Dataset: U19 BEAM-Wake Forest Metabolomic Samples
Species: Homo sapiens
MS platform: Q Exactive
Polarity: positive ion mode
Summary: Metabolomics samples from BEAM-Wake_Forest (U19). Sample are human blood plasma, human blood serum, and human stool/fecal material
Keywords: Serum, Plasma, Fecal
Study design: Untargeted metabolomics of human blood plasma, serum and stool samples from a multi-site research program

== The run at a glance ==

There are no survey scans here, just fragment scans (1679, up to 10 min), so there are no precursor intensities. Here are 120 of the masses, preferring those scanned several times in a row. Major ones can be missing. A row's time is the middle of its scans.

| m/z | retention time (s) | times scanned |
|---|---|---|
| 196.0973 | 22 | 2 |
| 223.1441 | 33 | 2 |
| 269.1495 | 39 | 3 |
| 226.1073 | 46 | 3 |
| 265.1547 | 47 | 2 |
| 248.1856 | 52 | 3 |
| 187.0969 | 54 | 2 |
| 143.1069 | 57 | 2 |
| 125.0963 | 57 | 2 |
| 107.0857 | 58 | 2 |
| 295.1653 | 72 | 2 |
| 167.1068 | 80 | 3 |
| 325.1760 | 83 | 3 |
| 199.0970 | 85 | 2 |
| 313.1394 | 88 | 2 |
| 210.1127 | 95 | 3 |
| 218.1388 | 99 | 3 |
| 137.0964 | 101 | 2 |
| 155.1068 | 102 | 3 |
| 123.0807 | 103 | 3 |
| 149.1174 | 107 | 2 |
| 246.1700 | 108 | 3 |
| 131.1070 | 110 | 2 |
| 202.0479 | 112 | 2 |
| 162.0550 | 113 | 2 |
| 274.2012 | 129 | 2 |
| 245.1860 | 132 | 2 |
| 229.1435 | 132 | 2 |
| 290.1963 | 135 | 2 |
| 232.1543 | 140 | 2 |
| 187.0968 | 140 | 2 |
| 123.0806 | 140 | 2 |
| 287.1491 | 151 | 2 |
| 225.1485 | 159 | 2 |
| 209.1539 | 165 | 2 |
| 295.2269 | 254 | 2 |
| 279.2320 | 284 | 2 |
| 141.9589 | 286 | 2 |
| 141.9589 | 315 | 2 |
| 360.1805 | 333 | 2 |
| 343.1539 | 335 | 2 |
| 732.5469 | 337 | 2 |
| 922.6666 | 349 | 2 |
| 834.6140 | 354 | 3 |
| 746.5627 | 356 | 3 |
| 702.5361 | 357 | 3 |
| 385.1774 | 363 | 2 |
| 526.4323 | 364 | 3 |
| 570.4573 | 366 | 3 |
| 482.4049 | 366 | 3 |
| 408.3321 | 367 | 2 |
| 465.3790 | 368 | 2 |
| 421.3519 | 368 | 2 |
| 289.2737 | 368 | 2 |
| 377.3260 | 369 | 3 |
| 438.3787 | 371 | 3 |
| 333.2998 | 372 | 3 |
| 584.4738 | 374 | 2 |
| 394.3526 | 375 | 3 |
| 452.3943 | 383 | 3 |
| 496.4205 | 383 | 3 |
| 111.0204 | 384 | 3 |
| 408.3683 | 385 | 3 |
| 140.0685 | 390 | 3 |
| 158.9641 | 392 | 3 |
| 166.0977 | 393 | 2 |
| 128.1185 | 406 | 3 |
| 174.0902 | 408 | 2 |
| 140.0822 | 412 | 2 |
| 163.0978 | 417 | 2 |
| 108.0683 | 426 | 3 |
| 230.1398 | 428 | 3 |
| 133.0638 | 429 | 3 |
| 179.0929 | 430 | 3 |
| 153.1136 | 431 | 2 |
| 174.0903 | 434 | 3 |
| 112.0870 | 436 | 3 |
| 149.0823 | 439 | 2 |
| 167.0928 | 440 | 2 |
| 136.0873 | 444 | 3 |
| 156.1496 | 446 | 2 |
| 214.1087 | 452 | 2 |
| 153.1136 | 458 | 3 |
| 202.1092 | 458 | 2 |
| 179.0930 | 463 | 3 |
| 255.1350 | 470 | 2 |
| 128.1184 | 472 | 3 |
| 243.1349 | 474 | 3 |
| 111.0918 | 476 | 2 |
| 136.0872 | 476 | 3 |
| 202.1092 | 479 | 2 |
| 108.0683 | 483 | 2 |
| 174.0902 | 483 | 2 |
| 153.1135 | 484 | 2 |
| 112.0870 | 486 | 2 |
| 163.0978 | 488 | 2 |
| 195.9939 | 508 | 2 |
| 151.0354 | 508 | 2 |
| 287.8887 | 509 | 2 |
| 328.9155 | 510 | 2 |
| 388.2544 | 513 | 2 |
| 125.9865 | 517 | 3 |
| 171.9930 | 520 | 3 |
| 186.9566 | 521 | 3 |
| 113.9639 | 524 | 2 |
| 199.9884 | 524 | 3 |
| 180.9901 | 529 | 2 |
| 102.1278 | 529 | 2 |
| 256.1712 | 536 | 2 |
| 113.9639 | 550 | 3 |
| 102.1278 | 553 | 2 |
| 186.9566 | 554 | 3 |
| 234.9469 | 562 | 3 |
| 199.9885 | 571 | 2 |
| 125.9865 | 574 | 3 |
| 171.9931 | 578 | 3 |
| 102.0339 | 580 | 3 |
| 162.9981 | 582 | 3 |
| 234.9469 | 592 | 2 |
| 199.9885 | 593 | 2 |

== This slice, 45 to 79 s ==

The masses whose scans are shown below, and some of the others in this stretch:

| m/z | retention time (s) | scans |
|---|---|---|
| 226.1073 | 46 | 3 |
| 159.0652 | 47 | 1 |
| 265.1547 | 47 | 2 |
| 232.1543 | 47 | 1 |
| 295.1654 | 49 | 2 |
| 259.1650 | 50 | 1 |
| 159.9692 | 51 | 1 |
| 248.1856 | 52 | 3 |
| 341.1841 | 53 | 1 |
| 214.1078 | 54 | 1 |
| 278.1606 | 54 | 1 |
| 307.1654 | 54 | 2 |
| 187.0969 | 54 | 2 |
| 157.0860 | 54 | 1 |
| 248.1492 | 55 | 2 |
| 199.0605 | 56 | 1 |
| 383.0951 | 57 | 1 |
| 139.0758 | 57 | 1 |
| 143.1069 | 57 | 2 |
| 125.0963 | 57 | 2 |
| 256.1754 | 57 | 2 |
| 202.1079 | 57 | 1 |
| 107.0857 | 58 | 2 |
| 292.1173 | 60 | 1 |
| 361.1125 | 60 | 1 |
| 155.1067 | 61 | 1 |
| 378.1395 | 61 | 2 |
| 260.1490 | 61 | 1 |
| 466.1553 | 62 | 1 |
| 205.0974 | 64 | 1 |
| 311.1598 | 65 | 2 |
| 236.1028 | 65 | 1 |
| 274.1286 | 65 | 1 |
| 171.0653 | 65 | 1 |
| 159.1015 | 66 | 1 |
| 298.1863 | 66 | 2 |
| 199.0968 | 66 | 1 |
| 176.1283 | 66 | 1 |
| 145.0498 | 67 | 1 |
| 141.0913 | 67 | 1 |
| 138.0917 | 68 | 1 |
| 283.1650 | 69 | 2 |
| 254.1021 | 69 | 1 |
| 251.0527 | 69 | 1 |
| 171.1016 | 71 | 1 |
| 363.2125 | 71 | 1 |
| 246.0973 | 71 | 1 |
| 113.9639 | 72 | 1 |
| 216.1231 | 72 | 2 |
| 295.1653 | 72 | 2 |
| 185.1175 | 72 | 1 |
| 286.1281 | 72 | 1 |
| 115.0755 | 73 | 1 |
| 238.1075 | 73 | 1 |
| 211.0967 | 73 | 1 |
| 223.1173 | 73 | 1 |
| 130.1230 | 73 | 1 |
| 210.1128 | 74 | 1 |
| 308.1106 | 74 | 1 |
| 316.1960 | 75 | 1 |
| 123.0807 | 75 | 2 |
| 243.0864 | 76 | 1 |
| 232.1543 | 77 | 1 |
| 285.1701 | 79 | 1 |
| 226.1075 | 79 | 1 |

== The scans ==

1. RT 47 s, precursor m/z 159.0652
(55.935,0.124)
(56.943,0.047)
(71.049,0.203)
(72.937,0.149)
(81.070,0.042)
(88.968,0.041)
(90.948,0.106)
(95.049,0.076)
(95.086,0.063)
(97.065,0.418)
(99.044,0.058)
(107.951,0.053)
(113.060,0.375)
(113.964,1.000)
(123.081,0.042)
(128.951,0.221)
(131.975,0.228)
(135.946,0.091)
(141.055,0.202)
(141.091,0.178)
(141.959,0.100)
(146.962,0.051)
Ion C7H11O4+, likely [M+H]+ of C7H10O4; structure open. Some main peaks are unassigned, so the spectrum may be mixed.

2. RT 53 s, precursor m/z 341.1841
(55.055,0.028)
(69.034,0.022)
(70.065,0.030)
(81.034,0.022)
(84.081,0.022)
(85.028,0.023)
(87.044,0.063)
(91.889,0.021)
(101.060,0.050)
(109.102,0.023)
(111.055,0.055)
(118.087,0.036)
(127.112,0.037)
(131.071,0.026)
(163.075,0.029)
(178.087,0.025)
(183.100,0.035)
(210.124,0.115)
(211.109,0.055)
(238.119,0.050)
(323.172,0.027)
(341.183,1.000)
By mass alone: 131.071 C6H11O3+, 127.112 C8H15O+, 118.087 C5H12NO2+, 111.055 C5H7N2O+, 109.102 C8H13+, 101.060 C5H9O2+, 87.044 C4H7O2+, 85.028 C4H5O2+, 84.081 C5H10N+, 81.034 C5H5O+, 70.065 C4H8N+, 69.034 C4H5O+, 55.055 C4H7+.

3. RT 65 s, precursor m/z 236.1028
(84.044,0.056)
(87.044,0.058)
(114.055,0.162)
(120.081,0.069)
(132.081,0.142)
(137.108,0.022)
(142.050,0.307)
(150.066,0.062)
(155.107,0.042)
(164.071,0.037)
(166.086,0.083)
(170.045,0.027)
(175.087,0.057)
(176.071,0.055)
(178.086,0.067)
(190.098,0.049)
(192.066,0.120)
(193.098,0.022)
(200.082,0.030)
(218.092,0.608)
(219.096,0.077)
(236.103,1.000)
Ion C11H14N3O3+, likely [M+H]+ of C11H13N3O3; structure open. Confidence 0.72.
Peak formulas, by exact mass:
- 84.044 = C4H6NO+ loss of C7H8N2O2
- 87.044 = C4H7O2+ loss of C7H7N3O
- 114.055 = C5H8NO2+ loss of C6H6N2O
- 120.081 = C8H10N+ loss of C3H4N2O3
- 132.081 = C9H10N+ loss of C2H4N2O3
- 142.050 = C6H8NO3+ loss of C5H6N2
- 150.066 = C7H8N3O+ loss of C4H6O2
- 164.071 = C9H10NO2+ loss of C2H4N2O
- 166.086 = C9H12NO2+ loss of C2H2N2O
- 175.087 = C10H11N2O+ loss of CH3NO2
- 176.071 = C10H10NO2+ loss of CH4N2O
- 178.086 = C10H12NO2+ loss of CH2N2O
- 190.098 = C10H12N3O+ loss of CH2O2
- 192.066 = C10H10NO3+ loss of CH4N2
- 200.082 = C11H10N3O+ loss of 2 H2O
- 218.092 = C11H12N3O2+ loss of H2O
- 236.103 = C11H14N3O3+ precursor
Chance of each structure for C11H13N3O3 [M+H]+:
- 17% 4-[(2-oxo-1,3-dihydrobenzimidazol-5-yl)amino]butanoic acid, O=C(O)CCCNc1ccc2[nH]c(=O)[nH]c2c1
- 83% other

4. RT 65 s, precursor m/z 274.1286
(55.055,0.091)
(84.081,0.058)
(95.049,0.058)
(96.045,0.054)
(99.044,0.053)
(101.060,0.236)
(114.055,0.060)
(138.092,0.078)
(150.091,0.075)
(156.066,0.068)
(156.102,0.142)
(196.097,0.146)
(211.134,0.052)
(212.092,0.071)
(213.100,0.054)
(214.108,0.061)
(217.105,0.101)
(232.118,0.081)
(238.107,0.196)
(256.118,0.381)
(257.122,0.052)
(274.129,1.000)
Ion formula C12H20NO6+; adduct and structure open. Confidence 0.99.
Peak formulas, by exact mass:
- 55.055 = C4H7+
- 84.081 = C5H10N+ loss of C7H10O6
- 95.049 = C6H7O+ loss of C6H13NO5
- 96.045 = C5H6NO+ loss of C7H14O5
- 99.044 = C5H7O2+ loss of C7H13NO4
- 101.060 = C5H9O2+ loss of C7H11NO4
- 114.055 = C5H8NO2+ loss of C7H12O4
- 138.092 = C8H12NO+ loss of C4H8O5
- 150.091 = C9H12NO+ loss of C3H8O5
- 156.066 = C7H10NO3+ loss of C5H10O3
- 156.102 = C8H14NO2+ loss of C4H6O4
- 196.097 = C10H14NO3+ loss of C2H6O3
- 212.092 = C10H14NO4+ loss of C2H6O2
- 213.100 = C10H15NO4+•
- 214.108 = C10H16NO4+ loss of C2H4O2
- 232.118 = C10H18NO5+ loss of C2H2O
- 238.107 = C12H16NO4+ loss of 2 H2O
- 256.118 = C12H18NO5+ loss of H2O
- 274.129 = C12H20NO6+ precursor

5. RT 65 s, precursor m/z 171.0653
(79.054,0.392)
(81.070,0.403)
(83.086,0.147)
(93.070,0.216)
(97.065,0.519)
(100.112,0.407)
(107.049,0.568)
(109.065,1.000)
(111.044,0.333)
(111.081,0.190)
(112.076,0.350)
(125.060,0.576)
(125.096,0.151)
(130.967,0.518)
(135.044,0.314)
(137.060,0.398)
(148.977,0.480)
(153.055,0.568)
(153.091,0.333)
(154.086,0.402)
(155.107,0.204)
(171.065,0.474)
Ion formula C8H11O4+; adduct and structure open. Confidence 1.00.
Peak formulas, by exact mass:
- 79.054 = C6H7+ loss of C2H4O4
- 81.070 = C6H9+ loss of C2H2O4
- 83.086 = C6H11+ loss of C2O4
- 93.070 = C7H9+ loss of CH2O4
- 97.065 = C6H9O+ loss of C2H2O3
- 107.049 = C7H7O+ loss of CH2O2 + H2O
- 109.065 = C7H9O+ loss of CH2O3
- 111.044 = C6H7O2+ loss of C2H4O2
- 125.060 = C7H9O2+ loss of CH2O2
- 135.044 = C8H7O2+ loss of 2 H2O
- 153.055 = C8H9O3+ loss of H2O
- 171.065 = C8H11O4+ precursor

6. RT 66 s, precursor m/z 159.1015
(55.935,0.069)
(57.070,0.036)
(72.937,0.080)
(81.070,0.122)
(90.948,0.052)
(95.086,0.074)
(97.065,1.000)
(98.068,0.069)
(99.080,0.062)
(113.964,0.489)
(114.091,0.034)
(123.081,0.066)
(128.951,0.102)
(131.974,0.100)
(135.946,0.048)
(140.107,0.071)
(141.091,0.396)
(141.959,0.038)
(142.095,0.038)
Ion C8H15O3+, likely [M+H]+ of C8H14O3; structure open. Confidence 0.95.
Peak formulas, by exact mass:
- 81.070 = C6H9+ loss of C2H6O3
- 95.086 = C7H11+ loss of CH2O2 + H2O
- 97.065 = C6H9O+ loss of C2H6O2
- 99.080 = C6H11O+ loss of C2H4O2
- 123.081 = C8H11O+ loss of 2 H2O
- 141.091 = C8H13O2+ loss of H2O

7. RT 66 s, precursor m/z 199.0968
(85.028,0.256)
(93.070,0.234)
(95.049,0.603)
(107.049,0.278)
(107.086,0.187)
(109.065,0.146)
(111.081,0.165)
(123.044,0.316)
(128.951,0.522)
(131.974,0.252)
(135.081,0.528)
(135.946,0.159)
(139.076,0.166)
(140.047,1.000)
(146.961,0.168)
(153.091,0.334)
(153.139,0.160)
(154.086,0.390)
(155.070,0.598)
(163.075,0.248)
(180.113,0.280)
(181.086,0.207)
Level 4: C10H15O4+.
Peak formulas, by exact mass:
- 85.028 = C4H5O2+ loss of C6H10O2
- 93.070 = C7H9+ loss of C3H6O4
- 95.049 = C6H7O+ loss of C4H8O3
- 107.049 = C7H7O+ loss of C3H8O3
- 107.086 = C8H11+ loss of C2H4O4
- 109.065 = C7H9O+ loss of C3H6O3
- 111.081 = C7H11O+ loss of C3H4O3
- 123.044 = C7H7O2+ loss of C3H8O2
- 135.081 = C9H11O+ loss of CH2O2 + H2O
- 139.076 = C8H11O2+ loss of C2H4O2
- 140.047 = C7H8O3+•
- 153.091 = C9H13O2+ loss of CH2O2
- 155.070 = C8H11O3+ loss of C2H4O
- 163.075 = C10H11O2+ loss of 2 H2O
- 181.086 = C10H13O3+ loss of H2O

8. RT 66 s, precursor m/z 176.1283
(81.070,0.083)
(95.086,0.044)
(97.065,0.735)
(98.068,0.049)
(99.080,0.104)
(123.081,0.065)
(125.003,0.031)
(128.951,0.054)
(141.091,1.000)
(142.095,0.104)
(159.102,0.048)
Appears at about the same time as scan 6, and together they fit one molecule, C8H14O3, as [M+H]+ there and [M+NH4]+ here. That would make the ion C8H18NO3+.
Peak formulas, by exact mass:
- 81.070 = C6H9+
- 95.086 = C7H11+
- 97.065 = C6H9O+
- 99.080 = C6H11O+ loss of C2H7NO2
- 123.081 = C8H11O+ loss of 2 H2O + NH3
- 141.091 = C8H13O2+ loss of H2O + NH3
- 159.102 = C8H15O3+ loss of NH3
Chance of each structure for C8H14O3 [M+NH4]+:
- 5% 5-ethyl-5-[(1R)-1-hydroxyethyl]oxolan-2-one, CCC1(C(C)O)CCC(=O)O1
- 5% 4-ethyl-5-oxohexanoic acid, CCC(CCC(=O)O)C(C)=O
- 4% 6-(1-hydroxyethyl)-5-methyloxan-2-one, CC(O)C1OC(=O)CCC1C
- 86% other

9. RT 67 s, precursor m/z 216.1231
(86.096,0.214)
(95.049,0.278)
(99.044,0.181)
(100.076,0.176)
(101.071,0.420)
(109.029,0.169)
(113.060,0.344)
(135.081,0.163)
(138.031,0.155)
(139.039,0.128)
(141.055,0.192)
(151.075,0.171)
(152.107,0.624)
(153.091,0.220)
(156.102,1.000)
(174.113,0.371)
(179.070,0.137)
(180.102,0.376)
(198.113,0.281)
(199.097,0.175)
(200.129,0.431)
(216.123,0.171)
Ion formula C10H18NO4+; adduct and structure open. Confidence 1.00.
Peak formulas, by exact mass:
- 86.096 = C5H12N+ loss of C5H6O4
- 95.049 = C6H7O+ loss of C4H11NO3
- 99.044 = C5H7O2+ loss of C5H11NO2
- 100.076 = C5H10NO+ loss of C5H8O3
- 109.029 = C6H5O2+
- 113.060 = C6H9O2+ loss of C4H9NO2
- 135.081 = C9H11O+
- 138.031 = C7H6O3+•
- 139.039 = C7H7O3+
- 141.055 = C7H9O3+ loss of C3H9NO
- 151.075 = C9H11O2+
- 152.107 = C9H14NO+ loss of CH2O2 + H2O
- 153.091 = C9H13O2+ loss of CH5NO2
- 156.102 = C8H14NO2+ loss of C2H4O2
- 174.113 = C8H16NO3+ loss of C2H2O
- 180.102 = C10H14NO2+ loss of 2 H2O
- 198.113 = C10H16NO3+ loss of H2O
- 199.097 = C10H15O4+ loss of NH3
- 216.123 = C10H18NO4+ precursor

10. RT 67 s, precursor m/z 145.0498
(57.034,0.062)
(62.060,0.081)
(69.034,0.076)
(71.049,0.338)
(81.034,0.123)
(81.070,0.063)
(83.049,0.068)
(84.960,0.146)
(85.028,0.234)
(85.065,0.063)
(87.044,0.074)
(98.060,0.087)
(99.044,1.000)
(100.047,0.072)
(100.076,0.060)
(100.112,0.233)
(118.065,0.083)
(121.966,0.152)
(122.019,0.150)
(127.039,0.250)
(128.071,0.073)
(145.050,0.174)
Ion formula C6H9O4+; adduct and structure open. Confidence 1.00.
Peak formulas, by exact mass:
- 57.034 = C3H5O+ loss of C3H4O3
- 69.034 = C4H5O+ loss of C2H4O3
- 71.049 = C4H7O+ loss of C2H2O3
- 81.034 = C5H5O+ loss of CH2O2 + H2O
- 83.049 = C5H7O+ loss of CH2O3
- 85.028 = C4H5O2+ loss of C2H4O2
- 87.044 = C4H7O2+ loss of C2H2O2
- 99.044 = C5H7O2+ loss of CH2O2
- 127.039 = C6H7O3+ loss of H2O
- 145.050 = C6H9O4+ precursor

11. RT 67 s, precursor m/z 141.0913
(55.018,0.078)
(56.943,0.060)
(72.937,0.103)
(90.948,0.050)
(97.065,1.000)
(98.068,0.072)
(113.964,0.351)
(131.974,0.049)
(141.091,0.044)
Elutes with scan 6, and together they fit one molecule, C8H14O3, as [M+H]+ there and [M+H-H2O]+ here. The ion is then C8H13O2+.
Peak formulas, by exact mass:
- 55.018 = C3H3O+ loss of C5H10O
- 97.065 = C6H9O+ loss of C2H4O
- 141.091 = C8H13O2+ precursor
Chance of each structure for C8H12O2 [M+H]+:
- 23% ethenyl hex-2-enoate, C=COC(=O)C=CCCC
- 7% 6-ethenoxyhex-1-en-3-one, C=COCCCC(=O)C=C
- 5% CCCC=CC(=O)CC=O (in silico)
- 4% 5-oxooct-6-enal, CC=CC(=O)CCCC=O
- 4% ethenyl 4-methylpent-2-enoate, C=COC(=O)C=CC(C)C
- 57% other

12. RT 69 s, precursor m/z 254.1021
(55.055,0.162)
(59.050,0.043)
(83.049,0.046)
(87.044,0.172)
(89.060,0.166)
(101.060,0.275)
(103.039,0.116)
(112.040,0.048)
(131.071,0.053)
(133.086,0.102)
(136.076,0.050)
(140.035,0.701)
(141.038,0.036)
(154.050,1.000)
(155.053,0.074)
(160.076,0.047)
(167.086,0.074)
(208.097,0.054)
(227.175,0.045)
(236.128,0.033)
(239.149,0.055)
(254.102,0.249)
Ion C12H16NO5+, likely [M+H]+ of C12H15NO5; structure open. Confidence 0.97.
Peak formulas, by exact mass:
- 55.055 = C4H7+ loss of C8H9NO5
- 59.050 = C3H7O+ loss of C9H9NO4
- 83.049 = C5H7O+ loss of C7H9NO4
- 87.044 = C4H7O2+ loss of C8H9NO3
- 89.060 = C4H9O2+ loss of C8H7NO3
- 101.060 = C5H9O2+ loss of C7H7NO3
- 103.039 = C4H7O3+ loss of C8H9NO2
- 112.040 = C5H6NO2+ loss of C7H10O3
- 131.071 = C6H11O3+ loss of C6H5NO2
- 133.086 = C6H13O3+ loss of C6H3NO2
- 136.076 = C8H10NO+ loss of C4H6O4
- 140.035 = C6H6NO3+ loss of C6H10O2
- 154.050 = C7H8NO3+ loss of C5H8O2
- 160.076 = C10H10NO+ loss of C2H6O4
- 208.097 = C11H14NO3+ loss of CH2O2
- 254.102 = C12H16NO5+ precursor

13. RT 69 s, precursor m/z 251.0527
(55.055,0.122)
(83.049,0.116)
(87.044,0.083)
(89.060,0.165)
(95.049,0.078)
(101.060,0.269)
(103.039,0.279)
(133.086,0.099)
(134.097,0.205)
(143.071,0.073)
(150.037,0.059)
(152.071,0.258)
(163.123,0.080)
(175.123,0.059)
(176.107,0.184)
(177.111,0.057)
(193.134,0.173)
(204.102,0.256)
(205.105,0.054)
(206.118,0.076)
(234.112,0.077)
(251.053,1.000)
Tentative composition C10H12NaO6+.

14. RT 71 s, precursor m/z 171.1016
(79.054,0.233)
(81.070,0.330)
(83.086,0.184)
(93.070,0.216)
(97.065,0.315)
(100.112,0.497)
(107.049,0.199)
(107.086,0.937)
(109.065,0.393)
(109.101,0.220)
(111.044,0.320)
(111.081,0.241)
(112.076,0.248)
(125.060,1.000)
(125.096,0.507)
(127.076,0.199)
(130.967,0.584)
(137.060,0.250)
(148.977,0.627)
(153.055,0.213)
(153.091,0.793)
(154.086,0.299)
Ion C9H15O3+, likely [M+H]+ of C9H14O3; structure open. Confidence 0.94.
Peak formulas, by exact mass:
- 79.054 = C6H7+ loss of C3H8O3
- 81.070 = C6H9+ loss of C3H6O3
- 83.086 = C6H11+ loss of C3H4O3
- 93.070 = C7H9+ loss of C2H6O3
- 97.065 = C6H9O+ loss of C3H6O2
- 107.049 = C7H7O+
- 107.086 = C8H11+ loss of CH2O2 + H2O
- 109.065 = C7H9O+ loss of C2H6O2
- 109.101 = C8H13+ loss of CH2O3
- 111.044 = C6H7O2+ loss of C3H8O
- 111.081 = C7H11O+ loss of C2H4O2
- 125.060 = C7H9O2+ loss of C2H6O
- 125.096 = C8H13O+ loss of CH2O2
- 127.076 = C7H11O2+ loss of C2H4O
- 137.060 = C8H9O2+
- 153.091 = C9H13O2+ loss of H2O
Chance of each structure for C9H14O3 [M+H]+:
- 10% 4-hydroxybut-2-enyl 2-methylbut-2-enoate, CC=C(C)C(=O)OCC=CCO
- 3% 3-Hexenyl pyruvate, CCC=CCCOC(=O)C(C)=O
- 87% other

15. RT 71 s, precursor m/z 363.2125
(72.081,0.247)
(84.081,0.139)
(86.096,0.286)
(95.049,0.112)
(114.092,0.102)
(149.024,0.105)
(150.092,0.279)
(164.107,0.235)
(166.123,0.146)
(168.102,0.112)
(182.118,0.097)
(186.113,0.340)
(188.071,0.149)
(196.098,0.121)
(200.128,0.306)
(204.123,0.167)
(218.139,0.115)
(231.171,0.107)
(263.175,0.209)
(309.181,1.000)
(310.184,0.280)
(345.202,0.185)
Ion C16H31N2O7+, likely [M+H]+ of C16H30N2O7; structure open. Confidence 0.94.
Peak formulas, by exact mass:
- 72.081 = C4H10N+
- 84.081 = C5H10N+
- 86.096 = C5H12N+
- 95.049 = C6H7O+
- 114.092 = C6H12NO+
- 149.024 = C8H5O3+
- 150.092 = C9H12NO+
- 164.107 = C10H14NO+
- 166.123 = C10H16NO+ loss of C6H15NO6
- 168.102 = C9H14NO2+ loss of C7H17NO5
- 182.118 = C10H16NO2+ loss of C6H15NO5
- 186.113 = C9H16NO3+ loss of C7H15NO4
- 188.071 = C11H10NO2+
- 196.098 = C10H14NO3+
- 200.128 = C10H18NO3+ loss of C6H13NO4
- 204.123 = C9H18NO4+ loss of C7H13NO3
- 218.139 = C10H20NO4+ loss of C6H11NO3
- 231.171 = C11H23N2O3+ loss of C5H8O4
- 263.175 = C15H23N2O2+
- 309.181 = C16H25N2O4+ loss of 3 H2O
- 345.202 = C16H29N2O6+ loss of H2O

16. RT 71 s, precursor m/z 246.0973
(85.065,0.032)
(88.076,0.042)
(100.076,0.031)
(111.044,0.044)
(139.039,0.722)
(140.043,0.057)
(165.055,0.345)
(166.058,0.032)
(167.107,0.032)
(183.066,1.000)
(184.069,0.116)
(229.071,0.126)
Ion formula C10H16NO6+; adduct and structure open. Confidence 0.98.
Peak formulas, by exact mass:
- 111.044 = C6H7O2+ loss of C4H9NO4
- 139.039 = C7H7O3+ loss of C3H9NO3
- 165.055 = C9H9O3+
- 183.066 = C9H11O4+ loss of CH5NO2
- 229.071 = C10H13O6+ loss of NH3

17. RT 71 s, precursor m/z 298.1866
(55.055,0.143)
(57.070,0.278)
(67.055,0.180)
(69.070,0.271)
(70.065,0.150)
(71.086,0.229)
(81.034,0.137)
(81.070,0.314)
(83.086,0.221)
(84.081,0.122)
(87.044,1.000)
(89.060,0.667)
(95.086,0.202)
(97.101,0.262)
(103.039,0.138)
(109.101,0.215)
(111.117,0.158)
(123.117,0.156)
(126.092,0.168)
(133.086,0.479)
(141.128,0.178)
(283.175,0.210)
Ion C12H28NO7+, likely [M+NH4]+ of C12H24O7; structure open. This scan alone may not settle the call. Confidence 0.78.
Peak formulas, by exact mass:
- 55.055 = C4H7+
- 57.070 = C4H9+
- 67.055 = C5H7+
- 69.070 = C5H9+
- 71.086 = C5H11+
- 81.034 = C5H5O+
- 81.070 = C6H9+
- 83.086 = C6H11+
- 87.044 = C4H7O2+
- 89.060 = C4H9O2+
- 95.086 = C7H11+
- 97.101 = C7H13+
- 103.039 = C4H7O3+
- 109.101 = C8H13+
- 111.117 = C8H15+
- 123.117 = C9H15+
- 133.086 = C6H13O3+ loss of C6H15NO4
- 141.128 = C9H17O+
Chance of each structure for C12H24O7 [M+NH4]+:
- 35% CCOC(=O)COCCOCCOCCOCCO
- 65% other

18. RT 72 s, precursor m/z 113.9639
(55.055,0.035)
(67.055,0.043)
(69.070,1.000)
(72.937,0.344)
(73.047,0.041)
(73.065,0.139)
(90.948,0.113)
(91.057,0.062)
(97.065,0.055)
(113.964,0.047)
Likely iron adduct ion: FeC2H4NO+. This scan alone may not settle the call. Confidence 0.95.

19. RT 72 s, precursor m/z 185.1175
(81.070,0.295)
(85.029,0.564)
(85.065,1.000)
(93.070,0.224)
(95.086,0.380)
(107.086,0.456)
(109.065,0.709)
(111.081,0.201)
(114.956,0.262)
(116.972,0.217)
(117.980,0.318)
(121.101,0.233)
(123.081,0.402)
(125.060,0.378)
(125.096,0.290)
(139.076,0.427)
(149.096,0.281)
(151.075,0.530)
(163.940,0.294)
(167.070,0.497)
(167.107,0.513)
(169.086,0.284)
Ion formula C10H17O3+; adduct and structure open. Confidence 0.94.
Peak formulas, by exact mass:
- 81.070 = C6H9+ loss of C4H8O3
- 85.029 = C4H5O2+ loss of C6H12O
- 85.065 = C5H9O+ loss of C5H8O2
- 93.070 = C7H9+ loss of C3H8O3
- 95.086 = C7H11+ loss of C3H6O3
- 107.086 = C8H11+ loss of C2H6O3
- 109.065 = C7H9O+ loss of C3H8O2
- 111.081 = C7H11O+ loss of C3H6O2
- 121.101 = C9H13+ loss of CH2O2 + H2O
- 123.081 = C8H11O+ loss of C2H6O2
- 125.060 = C7H9O2+ loss of C3H8O
- 125.096 = C8H13O+ loss of C2H4O2
- 139.076 = C8H11O2+ loss of C2H6O
- 149.096 = C10H13O+ loss of 2 H2O
- 151.075 = C9H11O2+
- 167.107 = C10H15O2+ loss of H2O
- 169.086 = C9H13O3+ loss of CH4

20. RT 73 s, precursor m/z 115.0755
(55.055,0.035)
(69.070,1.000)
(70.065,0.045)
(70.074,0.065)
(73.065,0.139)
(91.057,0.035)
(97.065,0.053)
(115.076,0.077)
Ion C6H11O2+, likely [M+H]+ of C6H10O2; structure open. Confidence 0.99. Class: Lactones.
Peak formulas, by exact mass:
- 69.070 = C5H9+ loss of CH2O2
- 73.065 = C4H9O+ loss of C2H2O
- 97.065 = C6H9O+ loss of H2O
- 115.076 = C6H11O2+ precursor
Chance of each structure for C6H10O2 [M+H]+:
- 31% Caprolactone, O=C1CCCCCO1
- 5% 5-Hexanolide, CC1CCCC(=O)O1
- 4% Gamma-Caprolactone, CCC1CCC(=O)O1
- 60% other

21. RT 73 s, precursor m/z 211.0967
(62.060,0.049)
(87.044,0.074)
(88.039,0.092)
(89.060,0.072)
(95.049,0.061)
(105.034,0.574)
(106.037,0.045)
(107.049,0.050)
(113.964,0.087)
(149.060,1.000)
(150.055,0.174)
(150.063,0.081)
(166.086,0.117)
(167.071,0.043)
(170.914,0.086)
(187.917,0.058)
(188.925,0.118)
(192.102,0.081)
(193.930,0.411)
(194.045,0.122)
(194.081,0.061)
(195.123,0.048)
Ion C11H15O4+, likely [M+H]+ of C11H14O4; structure open. Confidence 0.73.
Peak formulas, by exact mass:
- 87.044 = C4H7O2+ loss of C7H8O2
- 89.060 = C4H9O2+ loss of C7H6O2
- 95.049 = C6H7O+ loss of C5H8O3
- 105.034 = C7H5O+ loss of C4H10O3
- 107.049 = C7H7O+ loss of C4H8O3
- 149.060 = C9H9O2+ loss of C2H6O2
- 167.071 = C9H11O3+ loss of C2H4O
Chance of each structure for C11H14O4 [M+H]+:
- 15% 2-(2-Hydroxyethoxy)ethyl benzoate, O=C(OCCOCCO)c1ccccc1
- 85% other

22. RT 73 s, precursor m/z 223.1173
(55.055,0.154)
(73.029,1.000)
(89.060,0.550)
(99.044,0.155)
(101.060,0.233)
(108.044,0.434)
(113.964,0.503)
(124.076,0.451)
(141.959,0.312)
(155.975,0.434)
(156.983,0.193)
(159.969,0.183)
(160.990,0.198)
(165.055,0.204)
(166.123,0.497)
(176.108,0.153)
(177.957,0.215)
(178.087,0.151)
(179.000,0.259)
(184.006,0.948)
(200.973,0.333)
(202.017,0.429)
[M+H]+ of C9H18O6; best candidate, uncertain: 2-[2-[2-(2-hydroxyethoxy)ethoxy]ethoxy]ethyl formate, O=COCCOCCOCCOCCO. Some main peaks are unassigned, so the spectrum may be mixed.

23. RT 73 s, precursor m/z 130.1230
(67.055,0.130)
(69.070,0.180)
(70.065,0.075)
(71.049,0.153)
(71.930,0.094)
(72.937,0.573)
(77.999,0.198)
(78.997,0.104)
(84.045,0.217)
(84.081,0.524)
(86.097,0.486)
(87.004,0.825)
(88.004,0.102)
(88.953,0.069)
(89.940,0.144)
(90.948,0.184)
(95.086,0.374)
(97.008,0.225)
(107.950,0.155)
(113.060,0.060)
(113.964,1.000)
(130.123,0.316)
Tentative composition C7H16NO+. Some main peaks are unassigned, so the spectrum may be mixed.

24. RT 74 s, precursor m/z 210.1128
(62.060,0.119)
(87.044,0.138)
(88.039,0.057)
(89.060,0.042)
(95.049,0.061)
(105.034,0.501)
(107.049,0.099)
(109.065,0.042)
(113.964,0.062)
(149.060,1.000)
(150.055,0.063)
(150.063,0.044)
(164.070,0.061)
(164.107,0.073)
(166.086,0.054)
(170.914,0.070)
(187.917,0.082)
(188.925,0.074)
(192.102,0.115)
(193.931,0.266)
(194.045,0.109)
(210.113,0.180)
Tentative composition C11H16NO3+. Confidence 0.88.
Peak formulas, by exact mass:
- 62.060 = C2H8NO+ loss of C9H8O2
- 87.044 = C4H7O2+ loss of C7H9NO
- 88.039 = C3H6NO2+ loss of C8H10O
- 95.049 = C6H7O+ loss of C5H9NO2
- 105.034 = C7H5O+ loss of C4H11NO2
- 107.049 = C7H7O+ loss of C4H9NO2
- 109.065 = C7H9O+ loss of C4H7NO2
- 149.060 = C9H9O2+ loss of C2H7NO
- 150.055 = C8H8NO2+ loss of C3H8O
- 164.070 = C9H10NO2+ loss of C2H6O
- 164.107 = C10H14NO+ loss of CH2O2
- 166.086 = C9H12NO2+ loss of C2H4O
- 192.102 = C11H14NO2+ loss of H2O
- 210.113 = C11H16NO3+ precursor
Chance of each structure for C11H15NO3 [M+H]+:
- 26% N,N-bis(2-hydroxyethyl)benzamide, O=C(c1ccccc1)N(CCO)CCO
- 74% other

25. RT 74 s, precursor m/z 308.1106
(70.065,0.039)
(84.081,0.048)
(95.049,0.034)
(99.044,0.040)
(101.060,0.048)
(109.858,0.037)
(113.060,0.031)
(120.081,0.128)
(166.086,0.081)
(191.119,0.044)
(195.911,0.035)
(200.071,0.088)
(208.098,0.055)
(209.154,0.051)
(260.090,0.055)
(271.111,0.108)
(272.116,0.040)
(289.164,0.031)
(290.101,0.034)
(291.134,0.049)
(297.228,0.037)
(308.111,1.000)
Tentative composition C13H19NNaO6+. Another ion of the same compound would help confirm this. Confidence 0.85.
Peak formulas, by exact mass:
- 70.065 = C4H8N+
- 84.081 = C5H10N+
- 95.049 = C6H7O+
- 99.044 = C5H7O2+
- 101.060 = C5H9O2+
- 113.060 = C6H9O2+ loss of C7H10NNaO4
- 120.081 = C8H10N+ loss of C5H9NaO6
- 166.086 = C9H12NO2+ loss of C4H7NaO4
- 200.071 = C12H10NO2+
- 208.098 = C11H14NO3+ loss of C2H5NaO3
- 260.090 = C12H15NNaO4+ loss of CH4O2
- 290.101 = C13H17NNaO5+ loss of H2O
- 308.111 = C13H19NNaO6+ precursor

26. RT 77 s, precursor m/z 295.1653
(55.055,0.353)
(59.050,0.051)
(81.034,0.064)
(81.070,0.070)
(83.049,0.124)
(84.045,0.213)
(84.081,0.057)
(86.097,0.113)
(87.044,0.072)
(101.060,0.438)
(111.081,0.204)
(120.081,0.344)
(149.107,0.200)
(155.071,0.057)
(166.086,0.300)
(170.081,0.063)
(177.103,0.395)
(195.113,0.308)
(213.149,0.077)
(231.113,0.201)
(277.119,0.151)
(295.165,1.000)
Ion C15H23N2O4+, likely [M+H]+ of C15H22N2O4; structure open. This scan alone may not settle the call. Confidence 0.80.
Peak formulas, by exact mass:
- 55.055 = C4H7+
- 59.050 = C3H7O+
- 81.034 = C5H5O+
- 81.070 = C6H9+
- 83.049 = C5H7O+
- 84.045 = C4H6NO+
- 84.081 = C5H10N+
- 86.097 = C5H12N+
- 87.044 = C4H7O2+
- 101.060 = C5H9O2+ loss of C10H14N2O2
- 111.081 = C7H11O+ loss of C8H12N2O3
- 120.081 = C8H10N+ loss of C7H13NO4
- 149.107 = C9H13N2+ loss of C6H10O4
- 155.071 = C8H11O3+ loss of C7H12N2O
- 166.086 = C9H12NO2+ loss of C6H11NO2
- 170.081 = C8H12NO3+ loss of C7H11NO
- 177.103 = C10H13N2O+ loss of C5H10O3
- 195.113 = C10H15N2O2+ loss of C5H8O2
- 213.149 = C12H21O3+ loss of C3H2N2O
- 231.113 = C13H15N2O2+
- 295.165 = C15H23N2O4+ precursor
Chance of each structure for C15H22N2O4 [M+H]+:
- 16% H-Leu-Tyr-OH, CC(C)CC(N)C(=O)NC(Cc1ccc(O)cc1)C(=O)O
- 6% Ile-Tyr, CCC(C)C(N)C(=O)NC(Cc1ccc(O)cc1)C(=O)O
- 78% other

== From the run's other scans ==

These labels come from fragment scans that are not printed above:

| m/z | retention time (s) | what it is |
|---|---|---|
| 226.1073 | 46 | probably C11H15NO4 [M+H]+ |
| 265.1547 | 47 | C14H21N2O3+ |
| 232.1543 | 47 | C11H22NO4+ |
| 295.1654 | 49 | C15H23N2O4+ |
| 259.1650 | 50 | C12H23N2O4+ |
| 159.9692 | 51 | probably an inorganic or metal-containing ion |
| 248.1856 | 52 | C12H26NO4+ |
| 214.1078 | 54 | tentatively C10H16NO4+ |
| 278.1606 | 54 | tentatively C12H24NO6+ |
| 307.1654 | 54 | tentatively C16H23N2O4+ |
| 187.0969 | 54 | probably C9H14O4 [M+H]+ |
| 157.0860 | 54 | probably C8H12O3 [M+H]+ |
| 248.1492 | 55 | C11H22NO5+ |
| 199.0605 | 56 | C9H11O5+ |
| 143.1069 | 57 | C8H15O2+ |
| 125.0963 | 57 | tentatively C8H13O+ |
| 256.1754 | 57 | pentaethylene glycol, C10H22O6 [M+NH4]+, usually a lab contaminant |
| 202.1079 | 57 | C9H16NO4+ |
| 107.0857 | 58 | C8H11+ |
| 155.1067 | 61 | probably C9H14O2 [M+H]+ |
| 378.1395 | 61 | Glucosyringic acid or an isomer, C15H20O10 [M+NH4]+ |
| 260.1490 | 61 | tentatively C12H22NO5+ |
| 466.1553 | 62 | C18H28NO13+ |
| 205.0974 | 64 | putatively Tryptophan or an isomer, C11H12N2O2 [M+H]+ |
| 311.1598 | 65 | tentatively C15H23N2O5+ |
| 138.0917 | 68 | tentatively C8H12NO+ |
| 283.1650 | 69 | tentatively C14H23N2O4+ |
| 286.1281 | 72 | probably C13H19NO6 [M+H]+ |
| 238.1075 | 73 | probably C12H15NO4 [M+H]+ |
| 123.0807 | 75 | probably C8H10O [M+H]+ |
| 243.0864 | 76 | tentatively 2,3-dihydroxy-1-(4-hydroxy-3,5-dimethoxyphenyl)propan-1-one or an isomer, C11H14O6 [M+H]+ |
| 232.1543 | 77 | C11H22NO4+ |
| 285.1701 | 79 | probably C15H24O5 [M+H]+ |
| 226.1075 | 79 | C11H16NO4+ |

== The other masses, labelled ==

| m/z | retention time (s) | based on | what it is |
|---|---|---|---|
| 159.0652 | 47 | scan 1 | probably C7H10O4 [M+H]+ (the spectrum may be mixed) |
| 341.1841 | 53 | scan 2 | unknown |
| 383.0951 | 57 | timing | probably [M+Na]+ of the molecule that gives 378.1395 (Glucosyringic acid or an isomer) |
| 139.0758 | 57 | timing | probably [M+H-H2O]+ of the molecule that gives 157.0860 (C8H12O3) |
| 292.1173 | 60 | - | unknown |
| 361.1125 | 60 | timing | probably [M+H]+ of the molecule that gives 378.1395 (Glucosyringic acid or an isomer) |
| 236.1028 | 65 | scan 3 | probably C11H13N3O3 [M+H]+ |
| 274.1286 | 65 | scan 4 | C12H20NO6+ |
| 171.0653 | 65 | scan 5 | C8H11O4+ |
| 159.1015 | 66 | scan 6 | probably C8H14O3 [M+H]+ |
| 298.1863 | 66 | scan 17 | probably C12H24O7 [M+NH4]+ |
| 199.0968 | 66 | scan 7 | C10H15O4+ |
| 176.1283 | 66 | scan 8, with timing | probably [M+NH4]+ of the molecule that gives 159.1015 (C8H14O3) |
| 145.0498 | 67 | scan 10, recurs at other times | C6H9O4+ (perhaps background, or a peak's tail) |
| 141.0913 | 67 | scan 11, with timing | probably [M+H-H2O]+ of the molecule that gives 159.1015 (C8H14O3) |
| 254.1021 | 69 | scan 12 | probably C12H15NO5 [M+H]+ |
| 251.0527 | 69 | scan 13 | tentatively C10H12NaO6+ |
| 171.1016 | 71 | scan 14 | probably C9H14O3 [M+H]+ |
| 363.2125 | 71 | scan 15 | probably C16H30N2O7 [M+H]+ |
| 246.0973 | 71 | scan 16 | C10H16NO6+ |
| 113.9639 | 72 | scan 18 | probably an iron adduct ion |
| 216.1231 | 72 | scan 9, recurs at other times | C10H18NO4+ (perhaps background, or a peak's tail) |
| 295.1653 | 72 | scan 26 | probably C15H22N2O4 [M+H]+ |
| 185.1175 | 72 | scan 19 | C10H17O3+ |
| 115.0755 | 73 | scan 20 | probably C6H10O2 [M+H]+ |
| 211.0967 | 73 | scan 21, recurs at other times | probably C11H14O4 [M+H]+ (perhaps background, or a peak's tail) |
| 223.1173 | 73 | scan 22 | tentatively 2-[2-[2-(2-hydroxyethoxy)ethoxy]ethoxy]ethyl formate, C9H18O6 [M+H]+ (the spectrum may be mixed), usually a lab contaminant |
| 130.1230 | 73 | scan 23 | tentatively C7H16NO+ (the spectrum may be mixed) |
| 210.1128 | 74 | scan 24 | tentatively C11H16NO3+ |
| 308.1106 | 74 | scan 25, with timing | probably [M+Na]+ of the molecule that gives 286.1281 (C13H19NO6) |
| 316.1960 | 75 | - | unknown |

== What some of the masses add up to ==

- At 54 s, 2 masses probably come from one molecule, C8H12O3: 157.0860 [M+H]+ and 139.0758 [M+H-H2O]+.
- At 61 s, 3 masses probably come from one molecule, Glucosyringic acid or an isomer (C15H20O10): 378.1395 [M+NH4]+, 361.1125 [M+H]+ and 383.0951 [M+Na]+.
- At 66 s, 3 masses probably come from one molecule, C8H14O3: 159.1015 [M+H]+, 176.1283 [M+NH4]+ and 141.0913 [M+H-H2O]+.
- At 72 s, 2 masses probably come from one molecule, C13H19NO6: 286.1281 [M+H]+ and 308.1106 [M+Na]+.